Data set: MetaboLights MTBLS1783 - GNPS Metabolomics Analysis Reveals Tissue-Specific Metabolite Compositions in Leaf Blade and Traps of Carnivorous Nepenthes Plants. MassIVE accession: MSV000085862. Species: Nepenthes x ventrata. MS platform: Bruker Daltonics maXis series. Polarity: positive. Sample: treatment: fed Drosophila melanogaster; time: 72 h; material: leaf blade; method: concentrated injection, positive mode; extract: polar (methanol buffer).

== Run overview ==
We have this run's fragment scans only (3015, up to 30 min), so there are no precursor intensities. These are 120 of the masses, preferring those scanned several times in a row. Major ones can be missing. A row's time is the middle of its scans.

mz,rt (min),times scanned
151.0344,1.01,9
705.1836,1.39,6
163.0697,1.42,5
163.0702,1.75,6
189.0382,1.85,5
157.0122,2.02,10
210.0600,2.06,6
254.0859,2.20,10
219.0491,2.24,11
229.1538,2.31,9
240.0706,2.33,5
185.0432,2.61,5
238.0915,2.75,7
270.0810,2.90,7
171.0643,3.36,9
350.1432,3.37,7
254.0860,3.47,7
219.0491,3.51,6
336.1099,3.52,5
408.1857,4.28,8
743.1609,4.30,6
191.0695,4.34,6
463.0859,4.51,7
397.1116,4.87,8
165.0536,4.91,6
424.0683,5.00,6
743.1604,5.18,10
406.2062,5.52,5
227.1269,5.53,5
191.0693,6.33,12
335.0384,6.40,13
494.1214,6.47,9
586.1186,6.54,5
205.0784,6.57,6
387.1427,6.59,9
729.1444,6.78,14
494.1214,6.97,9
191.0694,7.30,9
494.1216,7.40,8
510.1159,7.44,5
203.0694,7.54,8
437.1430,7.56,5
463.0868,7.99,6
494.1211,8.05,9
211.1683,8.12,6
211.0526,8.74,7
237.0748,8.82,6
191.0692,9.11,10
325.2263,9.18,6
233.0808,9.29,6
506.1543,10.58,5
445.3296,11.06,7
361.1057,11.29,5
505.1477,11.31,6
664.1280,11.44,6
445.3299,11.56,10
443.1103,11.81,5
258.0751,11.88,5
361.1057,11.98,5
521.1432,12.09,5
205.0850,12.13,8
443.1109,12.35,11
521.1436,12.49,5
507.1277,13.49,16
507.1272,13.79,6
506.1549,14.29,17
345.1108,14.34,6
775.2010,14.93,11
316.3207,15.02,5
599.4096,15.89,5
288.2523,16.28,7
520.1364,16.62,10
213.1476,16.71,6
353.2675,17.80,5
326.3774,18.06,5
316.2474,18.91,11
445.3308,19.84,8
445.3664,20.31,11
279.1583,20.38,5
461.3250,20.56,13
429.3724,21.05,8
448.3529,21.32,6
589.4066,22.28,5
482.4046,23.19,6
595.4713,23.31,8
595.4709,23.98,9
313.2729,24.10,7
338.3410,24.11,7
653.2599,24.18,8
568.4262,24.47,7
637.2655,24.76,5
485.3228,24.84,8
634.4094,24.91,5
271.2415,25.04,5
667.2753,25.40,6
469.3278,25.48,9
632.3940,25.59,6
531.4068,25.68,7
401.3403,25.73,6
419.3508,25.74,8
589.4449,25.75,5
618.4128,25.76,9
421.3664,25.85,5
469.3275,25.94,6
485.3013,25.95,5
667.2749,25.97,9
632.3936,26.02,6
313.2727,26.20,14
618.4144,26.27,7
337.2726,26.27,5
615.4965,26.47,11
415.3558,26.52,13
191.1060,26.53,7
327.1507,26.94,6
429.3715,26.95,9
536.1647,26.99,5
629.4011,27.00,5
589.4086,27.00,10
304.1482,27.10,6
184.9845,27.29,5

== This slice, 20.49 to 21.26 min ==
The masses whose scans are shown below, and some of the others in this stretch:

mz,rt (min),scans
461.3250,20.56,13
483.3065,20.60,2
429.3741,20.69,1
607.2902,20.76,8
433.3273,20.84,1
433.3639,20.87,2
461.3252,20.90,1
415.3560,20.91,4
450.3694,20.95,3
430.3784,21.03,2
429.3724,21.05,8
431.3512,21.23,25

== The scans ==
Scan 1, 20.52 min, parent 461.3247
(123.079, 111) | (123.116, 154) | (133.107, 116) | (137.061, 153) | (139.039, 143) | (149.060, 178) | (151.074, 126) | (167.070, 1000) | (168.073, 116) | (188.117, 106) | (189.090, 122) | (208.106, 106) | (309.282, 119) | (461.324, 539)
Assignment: Composition C28H45O5+; not identified further. Estimated probability 0.90.
Fragment ions:
- m/z 123.079 C8H11O+
- m/z 123.116 C9H15+
- m/z 139.039 C7H7O3+
- m/z 149.060 C9H9O2+
- m/z 151.074 C9H11O2+
- m/z 167.070 C9H11O3+
- m/z 189.090 C12H13O2+
- m/z 461.324 C28H45O5+ precursor

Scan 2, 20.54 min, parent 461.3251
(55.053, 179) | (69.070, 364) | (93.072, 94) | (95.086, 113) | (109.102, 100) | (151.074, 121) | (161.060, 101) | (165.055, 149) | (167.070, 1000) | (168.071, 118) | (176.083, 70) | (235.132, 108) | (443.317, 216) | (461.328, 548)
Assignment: Composition C28H45O5+; not identified further. Estimated probability 0.97.
Fragment ions:
- m/z 55.053 C4H7+
- m/z 69.070 C5H9+
- m/z 95.086 C7H11+
- m/z 151.074 C9H11O2+
- m/z 161.060 C10H9O2+
- m/z 167.070 C9H11O3+
- m/z 235.132 C14H19O3+
- m/z 461.328 C28H45O5+ precursor

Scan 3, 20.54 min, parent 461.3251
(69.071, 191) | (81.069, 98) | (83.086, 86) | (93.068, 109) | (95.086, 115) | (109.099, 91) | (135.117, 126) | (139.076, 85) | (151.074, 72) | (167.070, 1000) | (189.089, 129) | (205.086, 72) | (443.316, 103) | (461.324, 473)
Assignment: Composition C28H45O5+; not identified further. Estimated probability 0.97.
Fragment ions:
- m/z 81.069 C6H9+
- m/z 83.086 C6H11+
- m/z 135.117 C10H15+
- m/z 139.076 C8H11O2+
- m/z 167.070 C9H11O3+
- m/z 205.086 C12H13O3+
- m/z 443.316 C28H43O4+ (H2O lost)
- m/z 461.324 C28H45O5+ precursor

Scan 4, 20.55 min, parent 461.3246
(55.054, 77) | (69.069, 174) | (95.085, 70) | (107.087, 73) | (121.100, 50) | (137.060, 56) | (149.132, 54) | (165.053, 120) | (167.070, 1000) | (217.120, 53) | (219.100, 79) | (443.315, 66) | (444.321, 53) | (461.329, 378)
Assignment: Composition C28H45O5+; not identified further. Estimated probability 0.97.
Fragment ions:
- m/z 55.054 C4H7+
- m/z 69.069 C5H9+
- m/z 95.085 C7H11+
- m/z 121.100 C9H13+
- m/z 137.060 C8H9O2+
- m/z 149.132 C11H17+
- m/z 165.053 C9H9O3+
- m/z 167.070 C9H11O3+
- m/z 443.315 C28H43O4+ (H2O lost)
- m/z 461.329 C28H45O5+ precursor

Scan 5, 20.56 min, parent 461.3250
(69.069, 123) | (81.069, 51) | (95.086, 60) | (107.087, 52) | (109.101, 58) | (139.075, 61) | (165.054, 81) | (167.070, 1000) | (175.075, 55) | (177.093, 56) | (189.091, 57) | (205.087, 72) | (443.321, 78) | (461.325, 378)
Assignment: Composition C28H45O5+; not identified further. Estimated probability 0.97.
Fragment ions:
- m/z 69.069 C5H9+
- m/z 81.069 C6H9+
- m/z 109.101 C8H13+
- m/z 139.075 C8H11O2+
- m/z 165.054 C9H9O3+
- m/z 167.070 C9H11O3+
- m/z 175.075 C11H11O2+
- m/z 189.091 C12H13O2+
- m/z 461.325 C28H45O5+ precursor

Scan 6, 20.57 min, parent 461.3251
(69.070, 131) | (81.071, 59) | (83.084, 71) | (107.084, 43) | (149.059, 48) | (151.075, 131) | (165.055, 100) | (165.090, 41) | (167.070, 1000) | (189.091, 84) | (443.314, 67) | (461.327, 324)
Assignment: Composition C28H45O5+; not identified further. Estimated probability 0.97.
Fragment ions:
- m/z 69.070 C5H9+
- m/z 81.071 C6H9+
- m/z 149.059 C9H9O2+
- m/z 151.075 C9H11O2+
- m/z 165.055 C9H9O3+
- m/z 165.090 C10H13O2+
- m/z 167.070 C9H11O3+
- m/z 189.091 C12H13O2+
- m/z 443.314 C28H43O4+ (H2O lost)
- m/z 461.327 C28H45O5+ precursor

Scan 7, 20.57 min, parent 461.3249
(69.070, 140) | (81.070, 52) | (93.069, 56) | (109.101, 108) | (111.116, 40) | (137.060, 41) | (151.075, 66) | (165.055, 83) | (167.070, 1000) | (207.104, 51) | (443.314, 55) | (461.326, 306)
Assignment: Composition C28H45O5+; not identified further. Estimated probability 0.97.
Fragment ions:
- m/z 69.070 C5H9+
- m/z 81.070 C6H9+
- m/z 109.101 C8H13+
- m/z 111.116 C8H15+
- m/z 151.075 C9H11O2+
- m/z 165.055 C9H9O3+
- m/z 167.070 C9H11O3+
- m/z 443.314 C28H43O4+ (H2O lost)
- m/z 461.326 C28H45O5+ precursor

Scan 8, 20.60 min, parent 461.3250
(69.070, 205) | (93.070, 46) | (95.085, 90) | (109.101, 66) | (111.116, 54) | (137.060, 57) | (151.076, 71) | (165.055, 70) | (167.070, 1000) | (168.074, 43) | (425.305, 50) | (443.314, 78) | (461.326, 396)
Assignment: Composition C28H45O5+; not identified further. Estimated probability 0.97.
Fragment ions:
- m/z 69.070 C5H9+
- m/z 93.070 C7H9+
- m/z 95.085 C7H11+
- m/z 109.101 C8H13+
- m/z 111.116 C8H15+
- m/z 137.060 C8H9O2+
- m/z 151.076 C9H11O2+
- m/z 165.055 C9H9O3+
- m/z 167.070 C9H11O3+
- m/z 425.305 C28H41O3+ (2 H2O lost)
- m/z 443.314 C28H43O4+ (H2O lost)
- m/z 461.326 C28H45O5+ precursor

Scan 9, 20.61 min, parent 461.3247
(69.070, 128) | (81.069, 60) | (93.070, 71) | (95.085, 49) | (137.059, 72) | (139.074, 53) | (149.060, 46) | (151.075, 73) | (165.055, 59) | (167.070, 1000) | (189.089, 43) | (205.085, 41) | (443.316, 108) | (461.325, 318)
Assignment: Composition C28H45O5+; not identified further. Estimated probability 0.97.
Fragment ions:
- m/z 69.070 C5H9+
- m/z 81.069 C6H9+
- m/z 93.070 C7H9+
- m/z 95.085 C7H11+
- m/z 137.059 C8H9O2+
- m/z 139.074 C8H11O2+
- m/z 149.060 C9H9O2+
- m/z 151.075 C9H11O2+
- m/z 167.070 C9H11O3+
- m/z 205.085 C12H13O3+
- m/z 443.316 C28H43O4+ (H2O lost)
- m/z 461.325 C28H45O5+ precursor

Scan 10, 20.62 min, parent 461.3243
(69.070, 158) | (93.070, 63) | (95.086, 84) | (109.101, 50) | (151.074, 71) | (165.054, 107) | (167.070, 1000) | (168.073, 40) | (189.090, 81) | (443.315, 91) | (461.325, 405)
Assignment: Composition C28H45O5+; not identified further. Estimated probability 0.97.
Fragment ions:
- m/z 69.070 C5H9+
- m/z 93.070 C7H9+
- m/z 95.086 C7H11+
- m/z 109.101 C8H13+
- m/z 151.074 C9H11O2+
- m/z 165.054 C9H9O3+
- m/z 167.070 C9H11O3+
- m/z 189.090 C12H13O2+
- m/z 443.315 C28H43O4+ (H2O lost)
- m/z 461.325 C28H45O5+ precursor

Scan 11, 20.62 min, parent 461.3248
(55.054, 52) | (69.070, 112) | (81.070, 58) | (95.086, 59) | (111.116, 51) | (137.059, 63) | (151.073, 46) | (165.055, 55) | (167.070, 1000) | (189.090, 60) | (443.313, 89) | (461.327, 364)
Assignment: Composition C28H45O5+; not identified further. Estimated probability 0.97.
Fragment ions:
- m/z 55.054 C4H7+
- m/z 69.070 C5H9+
- m/z 81.070 C6H9+
- m/z 111.116 C8H15+
- m/z 137.059 C8H9O2+
- m/z 167.070 C9H11O3+
- m/z 189.090 C12H13O2+
- m/z 443.313 C28H43O4+ (H2O lost)
- m/z 461.327 C28H45O5+ precursor

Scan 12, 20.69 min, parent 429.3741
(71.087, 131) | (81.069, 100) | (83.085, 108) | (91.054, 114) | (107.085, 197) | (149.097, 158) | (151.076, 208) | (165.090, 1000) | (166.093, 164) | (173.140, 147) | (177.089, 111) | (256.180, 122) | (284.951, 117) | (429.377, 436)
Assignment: By mass alone: 107.085 C8H11+, 91.054 C7H7+, 83.085 C6H11+, 81.069 C6H9+.

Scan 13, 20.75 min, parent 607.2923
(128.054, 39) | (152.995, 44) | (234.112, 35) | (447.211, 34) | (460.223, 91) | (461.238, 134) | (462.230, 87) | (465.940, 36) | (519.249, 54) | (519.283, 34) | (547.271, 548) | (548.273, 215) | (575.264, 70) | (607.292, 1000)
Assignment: Composition C36H39N4O5+; not identified further. This scan alone may not settle the call.

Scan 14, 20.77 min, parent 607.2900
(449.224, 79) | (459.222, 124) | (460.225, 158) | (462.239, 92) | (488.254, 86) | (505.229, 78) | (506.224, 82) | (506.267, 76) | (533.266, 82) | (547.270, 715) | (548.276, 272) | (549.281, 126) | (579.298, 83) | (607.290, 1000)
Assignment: Tentative composition C36H39N4O5+. Estimated probability 0.58.
Fragment ions:
- m/z 460.225 C32H30NO2+ (C4H9N3O3 lost)
- m/z 488.254 C29H34N3O4+ (C7H5NO lost)
- m/z 506.267 C34H36NO3+ (C2H3N3O2 lost)
- m/z 547.270 C34H35N4O3+ (C2H4O2 lost)
- m/z 607.290 C36H39N4O5+ precursor

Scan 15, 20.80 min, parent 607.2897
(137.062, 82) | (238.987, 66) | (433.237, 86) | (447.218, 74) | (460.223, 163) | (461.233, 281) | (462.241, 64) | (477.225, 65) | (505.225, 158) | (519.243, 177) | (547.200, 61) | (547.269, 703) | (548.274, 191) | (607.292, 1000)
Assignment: Tentative composition C36H39N4O5+. Estimated probability 0.84. Likely class: Tetrapyrroles and derivatives.
Fragment ions:
- m/z 447.218 C29H27N4O+ (C7H12O4 lost)
- m/z 461.233 C30H29N4O+ (C6H10O4 lost)
- m/z 505.225 C33H31NO4+•
- m/z 547.269 C34H35N4O3+ (C2H4O2 lost)
- m/z 607.292 C36H39N4O5+ precursor
Structure candidates for C36H38N4O5 [M+H]+, most likely first:
- C=CC1=C(C)c2cc3nc(c4c5[nH]c(cc6[nH]c(cc1n2)c(C)c6CC)c(C)c5C(=O)OC(=O)C4)C(CCCOC(C)=O)C3C (5%)
- C=Cc1c(C)c2cc3nc(c4c5[nH]c(cc6nc(cc1[nH]2)C(C)=C6CC)c(C)c5=C(O)C4C(=O)OC)C(CCC(=O)OC)C=3C (5%)
- not listed (90%)

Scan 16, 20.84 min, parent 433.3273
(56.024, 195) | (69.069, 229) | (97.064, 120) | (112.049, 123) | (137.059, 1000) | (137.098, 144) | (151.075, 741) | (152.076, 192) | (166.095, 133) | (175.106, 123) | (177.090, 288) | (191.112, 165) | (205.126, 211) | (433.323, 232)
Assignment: By mass alone: 69.069 C5H9+. Ranked ion formulas (unconfirmed): C22H45N2O6+ 0.10.

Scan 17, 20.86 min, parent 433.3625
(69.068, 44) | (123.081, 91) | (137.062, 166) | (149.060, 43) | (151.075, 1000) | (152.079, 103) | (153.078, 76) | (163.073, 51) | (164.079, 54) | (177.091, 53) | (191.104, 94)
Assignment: By mass alone: 123.081 C8H11O+. Ranked ion formulas (unconfirmed): C23H49N2O5+ 0.32.

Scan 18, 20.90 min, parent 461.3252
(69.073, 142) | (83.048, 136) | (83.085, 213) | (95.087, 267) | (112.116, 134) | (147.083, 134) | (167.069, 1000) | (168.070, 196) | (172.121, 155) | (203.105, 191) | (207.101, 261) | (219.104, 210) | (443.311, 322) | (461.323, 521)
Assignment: Tentative composition C28H45O5+.

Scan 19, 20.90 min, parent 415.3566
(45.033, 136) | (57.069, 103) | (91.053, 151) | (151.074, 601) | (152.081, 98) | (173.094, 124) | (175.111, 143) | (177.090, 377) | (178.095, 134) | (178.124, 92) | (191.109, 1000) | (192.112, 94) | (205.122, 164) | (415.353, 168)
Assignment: Tentative composition C28H47O2+. This scan alone may not settle the call.

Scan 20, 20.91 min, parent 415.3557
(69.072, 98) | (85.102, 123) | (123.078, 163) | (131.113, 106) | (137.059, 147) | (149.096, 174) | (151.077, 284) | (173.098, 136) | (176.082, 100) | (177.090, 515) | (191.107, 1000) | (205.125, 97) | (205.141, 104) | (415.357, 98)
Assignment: Tentative composition C28H47O2+. This scan alone may not settle the call.

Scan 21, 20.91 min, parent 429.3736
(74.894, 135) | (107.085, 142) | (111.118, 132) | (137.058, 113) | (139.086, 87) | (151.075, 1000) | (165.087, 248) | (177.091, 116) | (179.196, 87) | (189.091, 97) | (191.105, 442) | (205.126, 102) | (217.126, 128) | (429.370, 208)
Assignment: By mass alone: 107.085 C8H11+.

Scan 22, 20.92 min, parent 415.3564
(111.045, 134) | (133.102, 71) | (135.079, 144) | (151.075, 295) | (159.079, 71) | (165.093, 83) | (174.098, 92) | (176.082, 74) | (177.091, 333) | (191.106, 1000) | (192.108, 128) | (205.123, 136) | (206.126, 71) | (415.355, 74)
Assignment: Tentative composition C28H47O2+. Estimated probability 0.55.
Fragment ions:
- m/z 135.079 C9H11O+
- m/z 151.075 C9H11O2+
- m/z 159.079 C11H11O+
- m/z 177.091 C11H13O2+
- m/z 191.106 C12H15O2+
- m/z 205.123 C13H17O2+
- m/z 415.355 C28H47O2+ precursor
Structure candidates for C28H46O2 [M+H]+, most likely first:
- CC(=CCC1=CC(=O)C(C)=C(C)C1=O)CCCC(C)CCCC(C)CCCC(C)C (9%)
- CC(C)=CCCC(C)CCCC(C)CCCC1(C)CCc2cc(O)c(C)c(C)c2O1 (8%)
- not listed (83%)

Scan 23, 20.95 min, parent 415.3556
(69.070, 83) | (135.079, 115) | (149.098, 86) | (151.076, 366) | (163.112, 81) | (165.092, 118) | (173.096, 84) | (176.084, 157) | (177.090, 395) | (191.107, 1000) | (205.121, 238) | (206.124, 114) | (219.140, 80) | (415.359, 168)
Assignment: Tentative composition C28H47O2+. This scan alone may not settle the call. Estimated probability 0.76.
Fragment ions:
- m/z 69.070 C5H9+
- m/z 135.079 C9H11O+
- m/z 163.112 C11H15O+
- m/z 165.092 C10H13O2+
- m/z 173.096 C12H13O+
- m/z 177.090 C11H13O2+
- m/z 191.107 C12H15O2+
- m/z 205.121 C13H17O2+
- m/z 415.359 C28H47O2+ precursor
Structure candidates for C28H46O2 [M+H]+, most likely first:
- dehydro-gamma-tocopherol, Cc1c(O)cc2c(c1C)OC(C)(CCCC(C)CCCC(C)CCCC(C)C)C=C2 (15%)
- CC(=CCC1=CC(=O)C(C)=C(C)C1=O)CCCC(C)CCCC(C)CCCC(C)C (4%)
- CC(C)=CCCC(C)CCCC(C)CCCC1(C)CCc2cc(O)c(C)c(C)c2O1 (4%)
- not listed (77%)

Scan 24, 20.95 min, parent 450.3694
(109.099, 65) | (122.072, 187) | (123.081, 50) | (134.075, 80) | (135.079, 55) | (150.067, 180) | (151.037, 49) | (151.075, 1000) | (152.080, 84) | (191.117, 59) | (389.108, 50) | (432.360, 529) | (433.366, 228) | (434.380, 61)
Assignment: Mass differences fit H2O to 432.360. Ranked ion formulas (unconfirmed): C24H53NO4P+ 0.22.

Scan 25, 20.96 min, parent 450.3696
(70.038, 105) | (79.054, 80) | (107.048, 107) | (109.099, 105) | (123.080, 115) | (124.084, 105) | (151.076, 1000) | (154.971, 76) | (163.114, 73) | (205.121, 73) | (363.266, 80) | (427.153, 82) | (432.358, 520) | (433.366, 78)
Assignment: Ranked ion formulas (unconfirmed): C24H53NO4P+ 0.58. If right, neutral C24H52NO4P, [M+H]+. Assuming C24H53NO4P+: peaks explained: 432.358 C24H51NO3P+, 363.266 C19H40O4P+, 123.080 C8H11O+, 107.048 C7H7O+, 79.054 C6H7+.

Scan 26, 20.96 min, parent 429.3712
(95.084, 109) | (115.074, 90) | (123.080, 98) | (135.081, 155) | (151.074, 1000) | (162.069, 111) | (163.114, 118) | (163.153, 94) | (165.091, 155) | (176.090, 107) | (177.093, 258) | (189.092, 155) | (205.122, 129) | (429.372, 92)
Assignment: Composition C29H49O2+; not identified further. Estimated probability 0.95.
Fragment ions:
- m/z 115.074 C6H11O2+
- m/z 123.080 C8H11O+
- m/z 151.074 C9H11O2+
- m/z 165.091 C10H13O2+
- m/z 205.122 C13H17O2+
- m/z 429.372 C29H49O2+ precursor

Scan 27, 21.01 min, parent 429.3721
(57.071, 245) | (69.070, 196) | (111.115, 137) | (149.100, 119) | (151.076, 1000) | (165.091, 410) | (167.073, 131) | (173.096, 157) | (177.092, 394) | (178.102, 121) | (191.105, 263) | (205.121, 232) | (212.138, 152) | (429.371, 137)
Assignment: Tentative composition C29H49O2+. Estimated probability 0.60.
Fragment ions:
- m/z 57.071 C4H9+
- m/z 69.070 C5H9+
- m/z 151.076 C9H11O2+
- m/z 165.091 C10H13O2+
- m/z 173.096 C12H13O+
- m/z 205.121 C13H17O2+
- m/z 429.371 C29H49O2+ precursor

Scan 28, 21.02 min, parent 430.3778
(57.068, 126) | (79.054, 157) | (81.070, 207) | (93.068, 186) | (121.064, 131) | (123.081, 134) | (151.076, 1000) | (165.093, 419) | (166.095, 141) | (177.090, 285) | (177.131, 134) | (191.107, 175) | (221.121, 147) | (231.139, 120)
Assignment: By mass alone: 151.076 C9H11O2+, 123.081 C8H11O+, 121.064 C8H9O+, 81.070 C6H9+, 79.054 C6H7+.

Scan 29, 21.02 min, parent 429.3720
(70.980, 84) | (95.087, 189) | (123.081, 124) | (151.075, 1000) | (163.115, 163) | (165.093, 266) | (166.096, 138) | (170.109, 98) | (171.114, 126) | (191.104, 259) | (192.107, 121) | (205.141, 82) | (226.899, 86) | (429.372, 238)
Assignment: Tentative composition C29H49O2+.

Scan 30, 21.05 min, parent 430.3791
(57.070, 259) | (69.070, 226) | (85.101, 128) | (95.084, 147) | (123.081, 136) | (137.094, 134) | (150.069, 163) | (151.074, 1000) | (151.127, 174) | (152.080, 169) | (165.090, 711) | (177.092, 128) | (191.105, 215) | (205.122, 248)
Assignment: By mass alone: 123.081 C8H11O+, 85.101 C6H13+, 69.070 C5H9+. Ranked ion formulas (unconfirmed): C25H53NO2P+ 0.14.

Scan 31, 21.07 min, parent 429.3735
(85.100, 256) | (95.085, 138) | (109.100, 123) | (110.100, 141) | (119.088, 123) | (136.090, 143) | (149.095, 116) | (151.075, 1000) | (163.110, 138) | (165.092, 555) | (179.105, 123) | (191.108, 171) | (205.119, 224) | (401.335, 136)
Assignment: By mass alone: 95.085 C7H11+.

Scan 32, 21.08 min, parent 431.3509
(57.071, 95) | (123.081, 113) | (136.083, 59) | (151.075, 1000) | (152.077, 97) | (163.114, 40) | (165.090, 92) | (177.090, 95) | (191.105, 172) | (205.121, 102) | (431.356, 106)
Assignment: Tentative composition C28H47O3+. Estimated probability 0.82.
Fragment ions:
- m/z 123.081 C8H11O+
- m/z 151.075 C9H11O2+
- m/z 165.090 C10H13O2+
- m/z 177.090 C11H13O2+
- m/z 191.105 C12H15O2+
- m/z 431.356 C28H47O3+ precursor
Structure candidates for C28H46O3 [M+H]+, most likely first:
- Cc1c(O)cc2c(c1C)OC(C)(CCCC(C)CCCC(C)CCCC(C)C=O)CC2 (in silico) (13%)
- Cc1c(O)cc2c(c1C)OC(C)(CCCC(C)CCCC(C)CCC1OC1(C)C)CC2 (in silico) (4%)
- not listed (83%)

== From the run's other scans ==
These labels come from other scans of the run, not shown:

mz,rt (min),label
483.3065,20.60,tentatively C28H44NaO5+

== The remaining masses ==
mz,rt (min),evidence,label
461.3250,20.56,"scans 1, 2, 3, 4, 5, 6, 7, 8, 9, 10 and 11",C28H45O5+
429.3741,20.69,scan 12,not assigned
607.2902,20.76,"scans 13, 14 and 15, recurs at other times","probably C36H39N4O5+ (perhaps background, or a peak's tail)"
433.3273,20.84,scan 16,not assigned
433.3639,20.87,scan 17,not assigned
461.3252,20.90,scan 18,tentatively C28H45O5+
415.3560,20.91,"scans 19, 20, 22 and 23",tentatively C28H47O2+
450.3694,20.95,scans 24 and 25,not assigned
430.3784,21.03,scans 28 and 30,not assigned
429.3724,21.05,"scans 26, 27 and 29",C29H49O2+
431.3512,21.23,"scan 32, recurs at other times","tentatively C28H47O3+ (perhaps background, or a peak's tail)"